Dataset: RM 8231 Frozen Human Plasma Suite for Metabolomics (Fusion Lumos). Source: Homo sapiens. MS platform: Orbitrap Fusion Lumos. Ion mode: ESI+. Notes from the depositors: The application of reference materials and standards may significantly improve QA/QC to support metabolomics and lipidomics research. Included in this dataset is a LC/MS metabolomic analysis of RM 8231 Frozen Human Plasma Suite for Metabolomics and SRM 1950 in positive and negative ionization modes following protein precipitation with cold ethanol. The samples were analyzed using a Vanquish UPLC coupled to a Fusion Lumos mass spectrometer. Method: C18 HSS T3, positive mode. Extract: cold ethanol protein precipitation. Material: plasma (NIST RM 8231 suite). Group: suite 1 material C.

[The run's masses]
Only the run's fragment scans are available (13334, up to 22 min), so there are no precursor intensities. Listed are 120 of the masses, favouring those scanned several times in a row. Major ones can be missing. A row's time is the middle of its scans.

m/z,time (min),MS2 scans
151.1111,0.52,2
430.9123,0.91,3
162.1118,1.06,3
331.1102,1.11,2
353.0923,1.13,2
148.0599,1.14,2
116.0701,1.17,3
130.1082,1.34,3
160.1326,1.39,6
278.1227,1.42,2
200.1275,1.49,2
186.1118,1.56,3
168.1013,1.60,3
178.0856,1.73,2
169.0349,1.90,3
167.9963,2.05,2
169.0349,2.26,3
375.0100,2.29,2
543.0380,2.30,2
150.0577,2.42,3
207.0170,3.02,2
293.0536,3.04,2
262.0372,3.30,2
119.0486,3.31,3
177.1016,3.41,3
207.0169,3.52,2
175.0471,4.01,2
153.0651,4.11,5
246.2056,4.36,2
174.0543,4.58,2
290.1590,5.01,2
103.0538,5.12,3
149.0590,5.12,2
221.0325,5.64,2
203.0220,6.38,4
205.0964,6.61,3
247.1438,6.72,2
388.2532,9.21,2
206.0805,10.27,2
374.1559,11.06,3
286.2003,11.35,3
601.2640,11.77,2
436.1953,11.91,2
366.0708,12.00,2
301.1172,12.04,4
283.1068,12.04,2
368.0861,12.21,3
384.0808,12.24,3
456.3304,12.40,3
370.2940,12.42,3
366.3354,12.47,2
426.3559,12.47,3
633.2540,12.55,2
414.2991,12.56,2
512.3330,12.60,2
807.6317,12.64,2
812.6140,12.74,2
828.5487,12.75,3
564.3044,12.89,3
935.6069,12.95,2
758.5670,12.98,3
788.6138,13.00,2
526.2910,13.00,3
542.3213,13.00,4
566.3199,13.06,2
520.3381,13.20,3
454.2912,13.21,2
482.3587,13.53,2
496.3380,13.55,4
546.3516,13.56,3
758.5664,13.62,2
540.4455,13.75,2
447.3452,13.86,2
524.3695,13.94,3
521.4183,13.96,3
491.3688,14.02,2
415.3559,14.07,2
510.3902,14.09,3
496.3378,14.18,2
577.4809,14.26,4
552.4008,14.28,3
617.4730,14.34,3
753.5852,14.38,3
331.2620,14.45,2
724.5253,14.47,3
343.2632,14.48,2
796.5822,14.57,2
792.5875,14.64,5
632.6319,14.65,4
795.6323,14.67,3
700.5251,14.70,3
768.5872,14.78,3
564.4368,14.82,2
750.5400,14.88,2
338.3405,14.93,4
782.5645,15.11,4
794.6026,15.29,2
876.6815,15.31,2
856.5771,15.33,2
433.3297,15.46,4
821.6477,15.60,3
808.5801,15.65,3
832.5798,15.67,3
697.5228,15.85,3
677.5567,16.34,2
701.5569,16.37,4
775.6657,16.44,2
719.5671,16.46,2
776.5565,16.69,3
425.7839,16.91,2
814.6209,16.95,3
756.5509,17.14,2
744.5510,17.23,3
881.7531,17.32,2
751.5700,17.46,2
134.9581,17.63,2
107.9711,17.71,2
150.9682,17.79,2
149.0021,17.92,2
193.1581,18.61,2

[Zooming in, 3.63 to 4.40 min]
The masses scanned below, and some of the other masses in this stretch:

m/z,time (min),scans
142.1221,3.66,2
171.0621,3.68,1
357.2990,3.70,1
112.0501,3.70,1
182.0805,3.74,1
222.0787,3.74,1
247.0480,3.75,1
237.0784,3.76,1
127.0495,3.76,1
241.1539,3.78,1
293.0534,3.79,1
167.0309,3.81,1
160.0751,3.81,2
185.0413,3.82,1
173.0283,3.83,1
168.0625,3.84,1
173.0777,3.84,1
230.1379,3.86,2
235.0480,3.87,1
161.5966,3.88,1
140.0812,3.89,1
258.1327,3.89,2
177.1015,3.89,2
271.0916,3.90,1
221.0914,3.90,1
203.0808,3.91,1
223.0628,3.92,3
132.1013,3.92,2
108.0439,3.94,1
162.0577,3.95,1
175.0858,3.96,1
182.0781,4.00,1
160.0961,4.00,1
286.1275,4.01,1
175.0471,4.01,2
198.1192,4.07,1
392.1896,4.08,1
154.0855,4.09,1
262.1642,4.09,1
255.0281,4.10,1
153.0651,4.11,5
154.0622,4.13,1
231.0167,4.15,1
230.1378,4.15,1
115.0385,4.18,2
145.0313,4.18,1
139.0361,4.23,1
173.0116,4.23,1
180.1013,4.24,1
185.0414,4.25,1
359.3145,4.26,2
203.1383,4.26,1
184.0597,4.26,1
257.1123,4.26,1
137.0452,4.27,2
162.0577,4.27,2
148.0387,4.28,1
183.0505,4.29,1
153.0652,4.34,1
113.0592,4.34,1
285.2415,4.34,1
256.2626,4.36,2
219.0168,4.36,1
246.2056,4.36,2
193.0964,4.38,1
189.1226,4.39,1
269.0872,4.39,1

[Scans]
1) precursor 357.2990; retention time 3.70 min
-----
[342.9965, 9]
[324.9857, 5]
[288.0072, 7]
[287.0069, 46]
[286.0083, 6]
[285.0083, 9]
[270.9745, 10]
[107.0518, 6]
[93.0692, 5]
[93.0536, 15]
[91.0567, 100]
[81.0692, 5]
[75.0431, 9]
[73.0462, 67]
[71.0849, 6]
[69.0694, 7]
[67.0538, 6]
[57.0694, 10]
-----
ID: Fragment formulas: 93.0536 C3H9O3+, 57.0694 C4H9+. Tentative composition C21H41O4+. Some main peaks are unassigned, so the spectrum may be mixed.

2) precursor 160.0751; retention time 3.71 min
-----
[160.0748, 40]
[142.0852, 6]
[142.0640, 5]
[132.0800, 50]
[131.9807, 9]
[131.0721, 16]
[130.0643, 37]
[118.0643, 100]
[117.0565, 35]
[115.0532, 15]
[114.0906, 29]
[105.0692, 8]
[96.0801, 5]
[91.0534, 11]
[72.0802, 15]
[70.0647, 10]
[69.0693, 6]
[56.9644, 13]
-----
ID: Losses from the precursor: CO to 132.0800, CH2O to 130.0643, C2H2O to 118.0643, CH3NO to 115.0532. Assigned ions: 132.0800 C9H10N+, 130.0643 C9H8N+, 118.0643 C8H8N+. [M+H]+ of C10H9NO; probably Indole-3-acetaldehyde, O=CCc1c[nH]c2ccccc12 or a near isomer.
Candidates for C10H9NO [M+H]+, with the chance of each:
Indole-3-acetaldehyde, O=CCc1c[nH]c2ccccc12 (39%)
none of these (61%)

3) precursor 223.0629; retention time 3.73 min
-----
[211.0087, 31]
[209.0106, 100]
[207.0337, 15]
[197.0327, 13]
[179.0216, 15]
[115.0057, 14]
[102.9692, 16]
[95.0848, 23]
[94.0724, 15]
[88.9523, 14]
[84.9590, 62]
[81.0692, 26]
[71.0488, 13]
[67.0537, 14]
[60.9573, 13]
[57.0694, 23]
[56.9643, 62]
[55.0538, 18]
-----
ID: Fragments with one fitting formula: 95.0848 C7H11+, 81.0692 C6H9+, 67.0537 C5H7+, 57.0694 C4H9+, 55.0538 C4H7+.

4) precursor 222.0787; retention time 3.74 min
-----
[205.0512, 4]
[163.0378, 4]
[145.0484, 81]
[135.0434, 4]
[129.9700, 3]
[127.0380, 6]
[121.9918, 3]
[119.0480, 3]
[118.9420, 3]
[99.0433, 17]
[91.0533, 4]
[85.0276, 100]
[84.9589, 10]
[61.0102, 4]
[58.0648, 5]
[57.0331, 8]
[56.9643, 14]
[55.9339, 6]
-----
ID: Ion formula C8H16NO4S+; adduct and structure open. This scan alone may not settle the call.

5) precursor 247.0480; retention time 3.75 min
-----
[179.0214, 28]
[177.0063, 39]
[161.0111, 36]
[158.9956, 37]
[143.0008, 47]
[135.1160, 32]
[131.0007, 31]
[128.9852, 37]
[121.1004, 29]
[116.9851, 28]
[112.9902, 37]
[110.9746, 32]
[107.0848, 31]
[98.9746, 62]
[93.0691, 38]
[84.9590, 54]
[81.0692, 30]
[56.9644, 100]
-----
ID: Probably not a sample metabolite as such: calcium adduct ion, CaC8H15O6+.

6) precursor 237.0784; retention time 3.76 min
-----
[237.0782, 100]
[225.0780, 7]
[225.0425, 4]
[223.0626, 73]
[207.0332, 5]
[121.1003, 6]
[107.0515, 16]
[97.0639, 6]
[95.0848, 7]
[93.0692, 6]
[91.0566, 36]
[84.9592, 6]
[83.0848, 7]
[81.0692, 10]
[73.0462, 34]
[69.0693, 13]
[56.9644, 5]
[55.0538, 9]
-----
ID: Likely siloxane background ion.

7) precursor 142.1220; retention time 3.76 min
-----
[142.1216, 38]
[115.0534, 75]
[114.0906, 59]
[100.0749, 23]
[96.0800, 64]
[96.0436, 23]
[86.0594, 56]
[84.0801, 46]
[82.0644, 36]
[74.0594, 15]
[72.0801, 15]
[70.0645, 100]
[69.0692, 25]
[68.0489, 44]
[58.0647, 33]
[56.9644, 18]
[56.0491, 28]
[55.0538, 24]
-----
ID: Losses from the precursor: C2H4 to 114.0906, C3H6 to 100.0749, C2H6O to 96.0800, C4H8 to 86.0594. Assigned ions: 114.0906 C6H12NO+, 96.0800 C6H10N+, 70.0645 C4H8N+. Likely formula C8H15NO ([M+H]+, ion C8H16NO+).

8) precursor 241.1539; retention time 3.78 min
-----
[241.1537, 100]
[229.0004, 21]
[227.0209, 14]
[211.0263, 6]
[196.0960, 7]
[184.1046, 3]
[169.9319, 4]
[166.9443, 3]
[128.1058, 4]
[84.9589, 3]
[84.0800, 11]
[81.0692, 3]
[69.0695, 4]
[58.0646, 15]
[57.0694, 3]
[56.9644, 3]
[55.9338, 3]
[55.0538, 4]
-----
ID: Losses from the precursor: C2H7N to 196.0960. Assigned product ions: 196.0960 C10H14NO3+, 128.1058 C7H14NO+, 84.0800 C5H10N+, 69.0695 C5H9+, 58.0646 C3H8N+, 55.0538 C4H7+. Tentative composition C12H21N2O3+.

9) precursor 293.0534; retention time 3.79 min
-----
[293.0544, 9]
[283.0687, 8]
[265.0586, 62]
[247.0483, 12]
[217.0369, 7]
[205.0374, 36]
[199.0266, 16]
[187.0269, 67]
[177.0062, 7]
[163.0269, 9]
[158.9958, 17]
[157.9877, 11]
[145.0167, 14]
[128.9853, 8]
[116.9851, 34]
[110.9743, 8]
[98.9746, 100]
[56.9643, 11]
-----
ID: Probably not a sample metabolite as such: calcium adduct ion, CaC9H17O8+.

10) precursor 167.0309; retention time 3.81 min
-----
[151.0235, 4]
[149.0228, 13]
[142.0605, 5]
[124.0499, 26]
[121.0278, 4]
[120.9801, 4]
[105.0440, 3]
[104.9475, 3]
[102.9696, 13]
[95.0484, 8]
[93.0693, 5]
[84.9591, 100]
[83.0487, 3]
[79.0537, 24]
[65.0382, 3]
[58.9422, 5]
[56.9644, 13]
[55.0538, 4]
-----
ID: Tentative composition C6H8NaO4+. Some main peaks are unassigned, so the spectrum may be mixed.

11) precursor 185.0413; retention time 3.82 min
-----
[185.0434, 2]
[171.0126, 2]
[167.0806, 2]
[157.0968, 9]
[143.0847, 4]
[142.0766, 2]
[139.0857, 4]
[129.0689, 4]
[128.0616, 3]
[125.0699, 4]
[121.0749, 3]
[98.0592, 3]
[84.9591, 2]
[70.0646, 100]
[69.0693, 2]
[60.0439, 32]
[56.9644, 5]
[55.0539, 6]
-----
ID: Fragments with one fitting formula: 55.0539 C4H7+.

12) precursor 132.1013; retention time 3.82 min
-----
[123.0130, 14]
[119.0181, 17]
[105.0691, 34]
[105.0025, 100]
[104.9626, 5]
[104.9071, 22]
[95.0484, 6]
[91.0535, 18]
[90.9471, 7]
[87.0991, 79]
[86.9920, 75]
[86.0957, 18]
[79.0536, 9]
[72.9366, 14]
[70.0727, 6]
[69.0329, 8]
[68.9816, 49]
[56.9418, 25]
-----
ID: Losses from the precursor: CH2O2 to 86.0957. Ion formula C6H14NO2+; adduct and structure open. This scan alone may not settle the call. Some main peaks are unassigned, so the spectrum may be mixed.

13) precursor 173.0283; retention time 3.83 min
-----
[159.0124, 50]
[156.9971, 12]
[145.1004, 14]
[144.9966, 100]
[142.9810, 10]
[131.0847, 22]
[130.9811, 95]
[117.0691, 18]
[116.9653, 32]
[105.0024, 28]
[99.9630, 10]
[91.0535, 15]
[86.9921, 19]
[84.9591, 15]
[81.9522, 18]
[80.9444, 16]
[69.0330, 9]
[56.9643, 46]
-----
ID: Likely inorganic or metal-containing ion. This scan alone may not settle the call.

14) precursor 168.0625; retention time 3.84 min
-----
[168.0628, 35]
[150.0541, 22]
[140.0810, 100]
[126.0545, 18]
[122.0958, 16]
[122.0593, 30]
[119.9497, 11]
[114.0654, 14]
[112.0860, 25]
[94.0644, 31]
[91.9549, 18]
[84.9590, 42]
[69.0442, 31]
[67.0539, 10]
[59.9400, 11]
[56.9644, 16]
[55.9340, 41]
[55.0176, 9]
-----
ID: Tentative composition C6H11NNaO3+. This scan alone may not settle the call. Some main peaks are unassigned, so the spectrum may be mixed.

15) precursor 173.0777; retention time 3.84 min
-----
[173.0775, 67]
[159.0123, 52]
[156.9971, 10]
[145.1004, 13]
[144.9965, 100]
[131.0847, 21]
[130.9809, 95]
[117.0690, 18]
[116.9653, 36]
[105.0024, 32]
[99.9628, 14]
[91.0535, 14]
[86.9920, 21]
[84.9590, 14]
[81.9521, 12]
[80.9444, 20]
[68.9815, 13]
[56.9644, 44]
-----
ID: Unassigned.

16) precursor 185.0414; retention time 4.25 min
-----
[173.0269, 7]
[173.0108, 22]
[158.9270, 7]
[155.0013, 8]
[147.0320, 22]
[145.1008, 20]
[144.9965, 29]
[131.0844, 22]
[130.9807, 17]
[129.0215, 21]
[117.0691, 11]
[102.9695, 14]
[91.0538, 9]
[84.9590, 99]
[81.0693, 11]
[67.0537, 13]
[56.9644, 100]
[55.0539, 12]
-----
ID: Tentative composition C6H10NaO5+. Another ion of the same compound would help confirm this. Some main peaks are unassigned, so the spectrum may be mixed.

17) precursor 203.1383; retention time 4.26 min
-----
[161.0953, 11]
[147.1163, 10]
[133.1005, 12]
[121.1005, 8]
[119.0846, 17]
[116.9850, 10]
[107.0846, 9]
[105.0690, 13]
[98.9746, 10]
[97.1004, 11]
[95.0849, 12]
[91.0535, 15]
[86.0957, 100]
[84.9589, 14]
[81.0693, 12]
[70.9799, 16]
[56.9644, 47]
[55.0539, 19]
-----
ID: Fragments: 105.0690 C8H9+, 95.0849 C7H11+, 91.0535 C7H7+, 86.0957 C5H12N+, 81.0693 C6H9+, 55.0539 C4H7+. Tentative composition C9H19N2O3+. Likely class: Carboxylic acids and derivatives.

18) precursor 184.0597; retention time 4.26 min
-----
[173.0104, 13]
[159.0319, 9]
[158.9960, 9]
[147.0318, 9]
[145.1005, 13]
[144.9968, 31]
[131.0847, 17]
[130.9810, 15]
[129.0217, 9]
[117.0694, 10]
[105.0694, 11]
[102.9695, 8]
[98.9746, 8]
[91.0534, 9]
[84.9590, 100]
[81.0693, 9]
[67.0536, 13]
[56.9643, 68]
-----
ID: Ion formula C8H10NO4+; adduct and structure open. This scan alone may not settle the call. Some main peaks are unassigned, so the spectrum may be mixed.

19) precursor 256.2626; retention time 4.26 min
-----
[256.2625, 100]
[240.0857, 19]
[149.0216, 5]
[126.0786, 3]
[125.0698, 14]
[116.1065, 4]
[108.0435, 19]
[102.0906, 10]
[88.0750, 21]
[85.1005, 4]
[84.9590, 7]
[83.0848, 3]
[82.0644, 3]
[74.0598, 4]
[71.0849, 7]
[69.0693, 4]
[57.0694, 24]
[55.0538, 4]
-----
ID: Fragment formulas: 102.0906 C5H12NO+, 88.0750 C4H10NO+, 57.0694 C4H9+. [M+H]+ of C16H33NO; a weak lead is Palmitamide, CCCCCCCCCCCCCCCC(N)=O or something close to it. Likely class: Fatty Acyls.

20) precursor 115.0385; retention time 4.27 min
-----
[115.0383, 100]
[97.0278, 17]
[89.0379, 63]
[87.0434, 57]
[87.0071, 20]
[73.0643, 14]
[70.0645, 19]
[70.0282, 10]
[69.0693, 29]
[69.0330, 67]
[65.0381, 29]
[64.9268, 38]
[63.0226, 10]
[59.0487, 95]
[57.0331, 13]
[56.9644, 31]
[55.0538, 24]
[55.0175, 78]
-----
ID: Losses from the precursor: CO to 87.0434, C2H4 to 87.0071, CH2O2 to 69.0330, C2H4O2 to 55.0175. Fragments with one fitting formula: 87.0434 C4H7O2+, 69.0330 C4H5O+, 65.0381 C5H5+, 59.0487 C3H7O+, 55.0175 C3H3O+.

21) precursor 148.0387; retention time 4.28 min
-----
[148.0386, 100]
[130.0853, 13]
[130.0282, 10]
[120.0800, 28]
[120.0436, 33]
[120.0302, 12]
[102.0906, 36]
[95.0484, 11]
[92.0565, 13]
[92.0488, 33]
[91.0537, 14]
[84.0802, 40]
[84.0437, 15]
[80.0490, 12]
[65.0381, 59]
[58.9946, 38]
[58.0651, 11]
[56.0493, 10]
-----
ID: Losses from the precursor: H2O to 130.0282, CO to 120.0436. Assigned product ions: 120.0436 C7H6NO+, 92.0488 C6H6N+, 65.0381 C5H5+. Ion formula C8H6NO2+; adduct and structure open.

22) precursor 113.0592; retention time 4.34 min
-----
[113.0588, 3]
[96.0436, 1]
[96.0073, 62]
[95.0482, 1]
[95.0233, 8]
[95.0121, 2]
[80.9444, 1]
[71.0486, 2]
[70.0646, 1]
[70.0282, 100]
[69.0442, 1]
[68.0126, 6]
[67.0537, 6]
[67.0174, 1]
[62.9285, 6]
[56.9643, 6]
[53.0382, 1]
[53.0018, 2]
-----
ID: Likely formula C6H8O2 ([M+H]+, ion C6H9O2+). Some main peaks are unassigned, so the spectrum may be mixed.

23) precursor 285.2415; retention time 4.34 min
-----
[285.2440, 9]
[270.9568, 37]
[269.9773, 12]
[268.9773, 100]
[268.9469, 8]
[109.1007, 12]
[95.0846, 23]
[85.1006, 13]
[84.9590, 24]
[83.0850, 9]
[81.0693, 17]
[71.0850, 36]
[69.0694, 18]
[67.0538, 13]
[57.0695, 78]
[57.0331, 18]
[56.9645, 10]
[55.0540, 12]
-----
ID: Fragment formulas: 95.0846 C7H11+, 81.0693 C6H9+, 71.0850 C5H11+, 69.0694 C5H9+, 57.0695 C4H9+, 57.0331 C3H5O+. Ion formula C17H33O3+; adduct and structure open.

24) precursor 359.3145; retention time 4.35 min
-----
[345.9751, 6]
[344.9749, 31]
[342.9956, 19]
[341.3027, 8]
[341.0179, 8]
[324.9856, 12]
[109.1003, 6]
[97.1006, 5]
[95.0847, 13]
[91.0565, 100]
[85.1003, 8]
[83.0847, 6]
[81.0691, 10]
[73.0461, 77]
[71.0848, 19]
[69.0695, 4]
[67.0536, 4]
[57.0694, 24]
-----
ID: Assigned product ions: 95.0847 C7H11+, 71.0848 C5H11+, 57.0694 C4H9+. Ion formula C21H43O4+; adduct and structure open. Some main peaks are unassigned, so the spectrum may be mixed.

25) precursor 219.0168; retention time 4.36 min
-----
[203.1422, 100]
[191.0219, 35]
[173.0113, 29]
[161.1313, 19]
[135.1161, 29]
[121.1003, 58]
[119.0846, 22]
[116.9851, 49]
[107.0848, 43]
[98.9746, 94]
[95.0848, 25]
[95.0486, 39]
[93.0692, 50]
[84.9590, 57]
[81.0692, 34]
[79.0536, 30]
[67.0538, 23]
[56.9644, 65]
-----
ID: Losses from the precursor: CO to 191.0219, CH2O2 to 173.0113, C6H10O5 to 56.9644. Fragments with one fitting formula: 67.0538 C5H7+.

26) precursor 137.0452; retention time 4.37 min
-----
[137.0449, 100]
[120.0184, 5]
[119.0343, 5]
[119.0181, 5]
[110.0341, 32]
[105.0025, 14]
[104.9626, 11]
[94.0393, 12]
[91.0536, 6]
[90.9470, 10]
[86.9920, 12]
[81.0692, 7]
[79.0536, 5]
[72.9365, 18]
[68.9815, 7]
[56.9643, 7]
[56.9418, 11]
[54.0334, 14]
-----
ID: Losses from the precursor: NH3 to 120.0184, H2O to 119.0343, HCN to 110.0341, HNCO to 94.0393. Fragments: 119.0343 C5H3N4+, 110.0341 C4H4N3O+, 94.0393 C4H4N3+, 54.0334 C3H4N+. [M+H]+ of C5H4N4O; probably Allopurinol, Oc1ncnc2n[nH]cc12 or a near isomer.

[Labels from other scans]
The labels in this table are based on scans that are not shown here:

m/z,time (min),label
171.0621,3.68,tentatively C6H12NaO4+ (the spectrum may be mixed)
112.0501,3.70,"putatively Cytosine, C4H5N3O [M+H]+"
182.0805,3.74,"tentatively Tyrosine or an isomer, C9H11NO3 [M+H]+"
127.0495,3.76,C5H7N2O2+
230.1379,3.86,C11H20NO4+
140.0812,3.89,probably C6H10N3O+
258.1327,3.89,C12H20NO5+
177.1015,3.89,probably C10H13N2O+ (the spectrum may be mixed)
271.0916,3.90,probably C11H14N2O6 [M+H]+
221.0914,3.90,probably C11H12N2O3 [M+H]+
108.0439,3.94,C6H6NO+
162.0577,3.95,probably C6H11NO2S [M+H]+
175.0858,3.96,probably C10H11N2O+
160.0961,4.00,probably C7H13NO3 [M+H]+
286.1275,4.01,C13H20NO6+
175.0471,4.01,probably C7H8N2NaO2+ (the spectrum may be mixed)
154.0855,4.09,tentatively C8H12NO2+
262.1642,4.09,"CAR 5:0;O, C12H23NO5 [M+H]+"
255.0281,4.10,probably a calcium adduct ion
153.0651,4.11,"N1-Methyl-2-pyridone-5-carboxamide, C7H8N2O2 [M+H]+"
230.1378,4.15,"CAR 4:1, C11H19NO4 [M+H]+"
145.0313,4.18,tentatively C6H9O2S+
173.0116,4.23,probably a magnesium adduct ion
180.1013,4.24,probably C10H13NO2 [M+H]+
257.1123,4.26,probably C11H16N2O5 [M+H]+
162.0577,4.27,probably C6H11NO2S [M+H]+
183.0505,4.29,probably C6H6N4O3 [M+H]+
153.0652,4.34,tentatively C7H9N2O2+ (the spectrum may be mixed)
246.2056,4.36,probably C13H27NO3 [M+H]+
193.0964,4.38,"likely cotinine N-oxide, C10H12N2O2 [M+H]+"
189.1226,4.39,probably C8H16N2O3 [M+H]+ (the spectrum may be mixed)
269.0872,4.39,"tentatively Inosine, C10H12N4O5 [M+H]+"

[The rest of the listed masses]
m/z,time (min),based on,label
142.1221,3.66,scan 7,probably C8H15NO [M+H]+
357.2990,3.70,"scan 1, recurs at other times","tentatively C21H41O4+ (the spectrum may be mixed) (perhaps background, or a peak's tail)"
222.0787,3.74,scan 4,probably C8H16NO4S+
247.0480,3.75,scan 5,probably a calcium adduct ion
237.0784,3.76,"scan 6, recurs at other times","probably a siloxane background ion (perhaps background, or a peak's tail)"
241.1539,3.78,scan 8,tentatively C12H21N2O3+
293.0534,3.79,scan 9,probably a calcium adduct ion
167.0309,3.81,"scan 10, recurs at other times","tentatively C6H8NaO4+ (the spectrum may be mixed) (perhaps background, or a peak's tail)"
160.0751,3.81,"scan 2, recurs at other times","likely Indole-3-acetaldehyde or an isomer, C10H9NO [M+H]+ (perhaps background, or a peak's tail)"
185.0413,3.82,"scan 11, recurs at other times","no label (perhaps background, or a peak's tail)"
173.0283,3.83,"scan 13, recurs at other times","probably an inorganic or metal-containing ion (perhaps background, or a peak's tail)"
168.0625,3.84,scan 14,tentatively C6H11NNaO3+ (the spectrum may be mixed)
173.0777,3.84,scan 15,no label
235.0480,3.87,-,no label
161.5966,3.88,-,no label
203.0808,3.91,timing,probably [M+H-H2O]+ of the molecule that gives 221.0914 (C11H12N2O3)
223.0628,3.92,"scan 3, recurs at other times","no label (perhaps background, or a peak's tail)"
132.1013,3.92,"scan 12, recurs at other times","probably C6H14NO2+ (the spectrum may be mixed) (perhaps background, or a peak's tail)"
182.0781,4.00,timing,probably [M+Na]+ of the molecule that gives 160.0961 (C7H13NO3)
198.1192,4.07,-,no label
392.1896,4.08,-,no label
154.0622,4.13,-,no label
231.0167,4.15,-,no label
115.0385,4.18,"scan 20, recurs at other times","no label (perhaps background, or a peak's tail)"
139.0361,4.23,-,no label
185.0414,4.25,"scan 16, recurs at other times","tentatively C6H10NaO5+ (the spectrum may be mixed) (perhaps background, or a peak's tail)"
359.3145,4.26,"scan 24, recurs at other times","probably C21H43O4+ (the spectrum may be mixed) (perhaps background, or a peak's tail)"
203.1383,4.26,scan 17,tentatively C9H19N2O3+
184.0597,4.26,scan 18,probably C8H10NO4+ (the spectrum may be mixed)
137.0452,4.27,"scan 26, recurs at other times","likely Allopurinol or an isomer, C5H4N4O [M+H]+ (perhaps background, or a peak's tail)"
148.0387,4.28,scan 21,probably C8H6NO2+
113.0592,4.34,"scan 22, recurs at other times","probably C6H8O2 [M+H]+ (the spectrum may be mixed) (perhaps background, or a peak's tail)"
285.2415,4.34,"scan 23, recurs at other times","C17H33O3+ (perhaps background, or a peak's tail)"
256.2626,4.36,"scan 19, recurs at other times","tentatively Palmitamide or an isomer, C16H33NO [M+H]+, usually a lab contaminant (perhaps background, or a peak's tail)"
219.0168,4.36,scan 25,no label

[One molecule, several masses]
- At 3.90 min, 2 masses probably come from one molecule, C11H12N2O3: 221.0914 [M+H]+ and 203.0808 [M+H-H2O]+.
- At 4.00 min, 2 masses probably come from one molecule, C7H13NO3: 160.0961 [M+H]+ and 182.0781 [M+Na]+.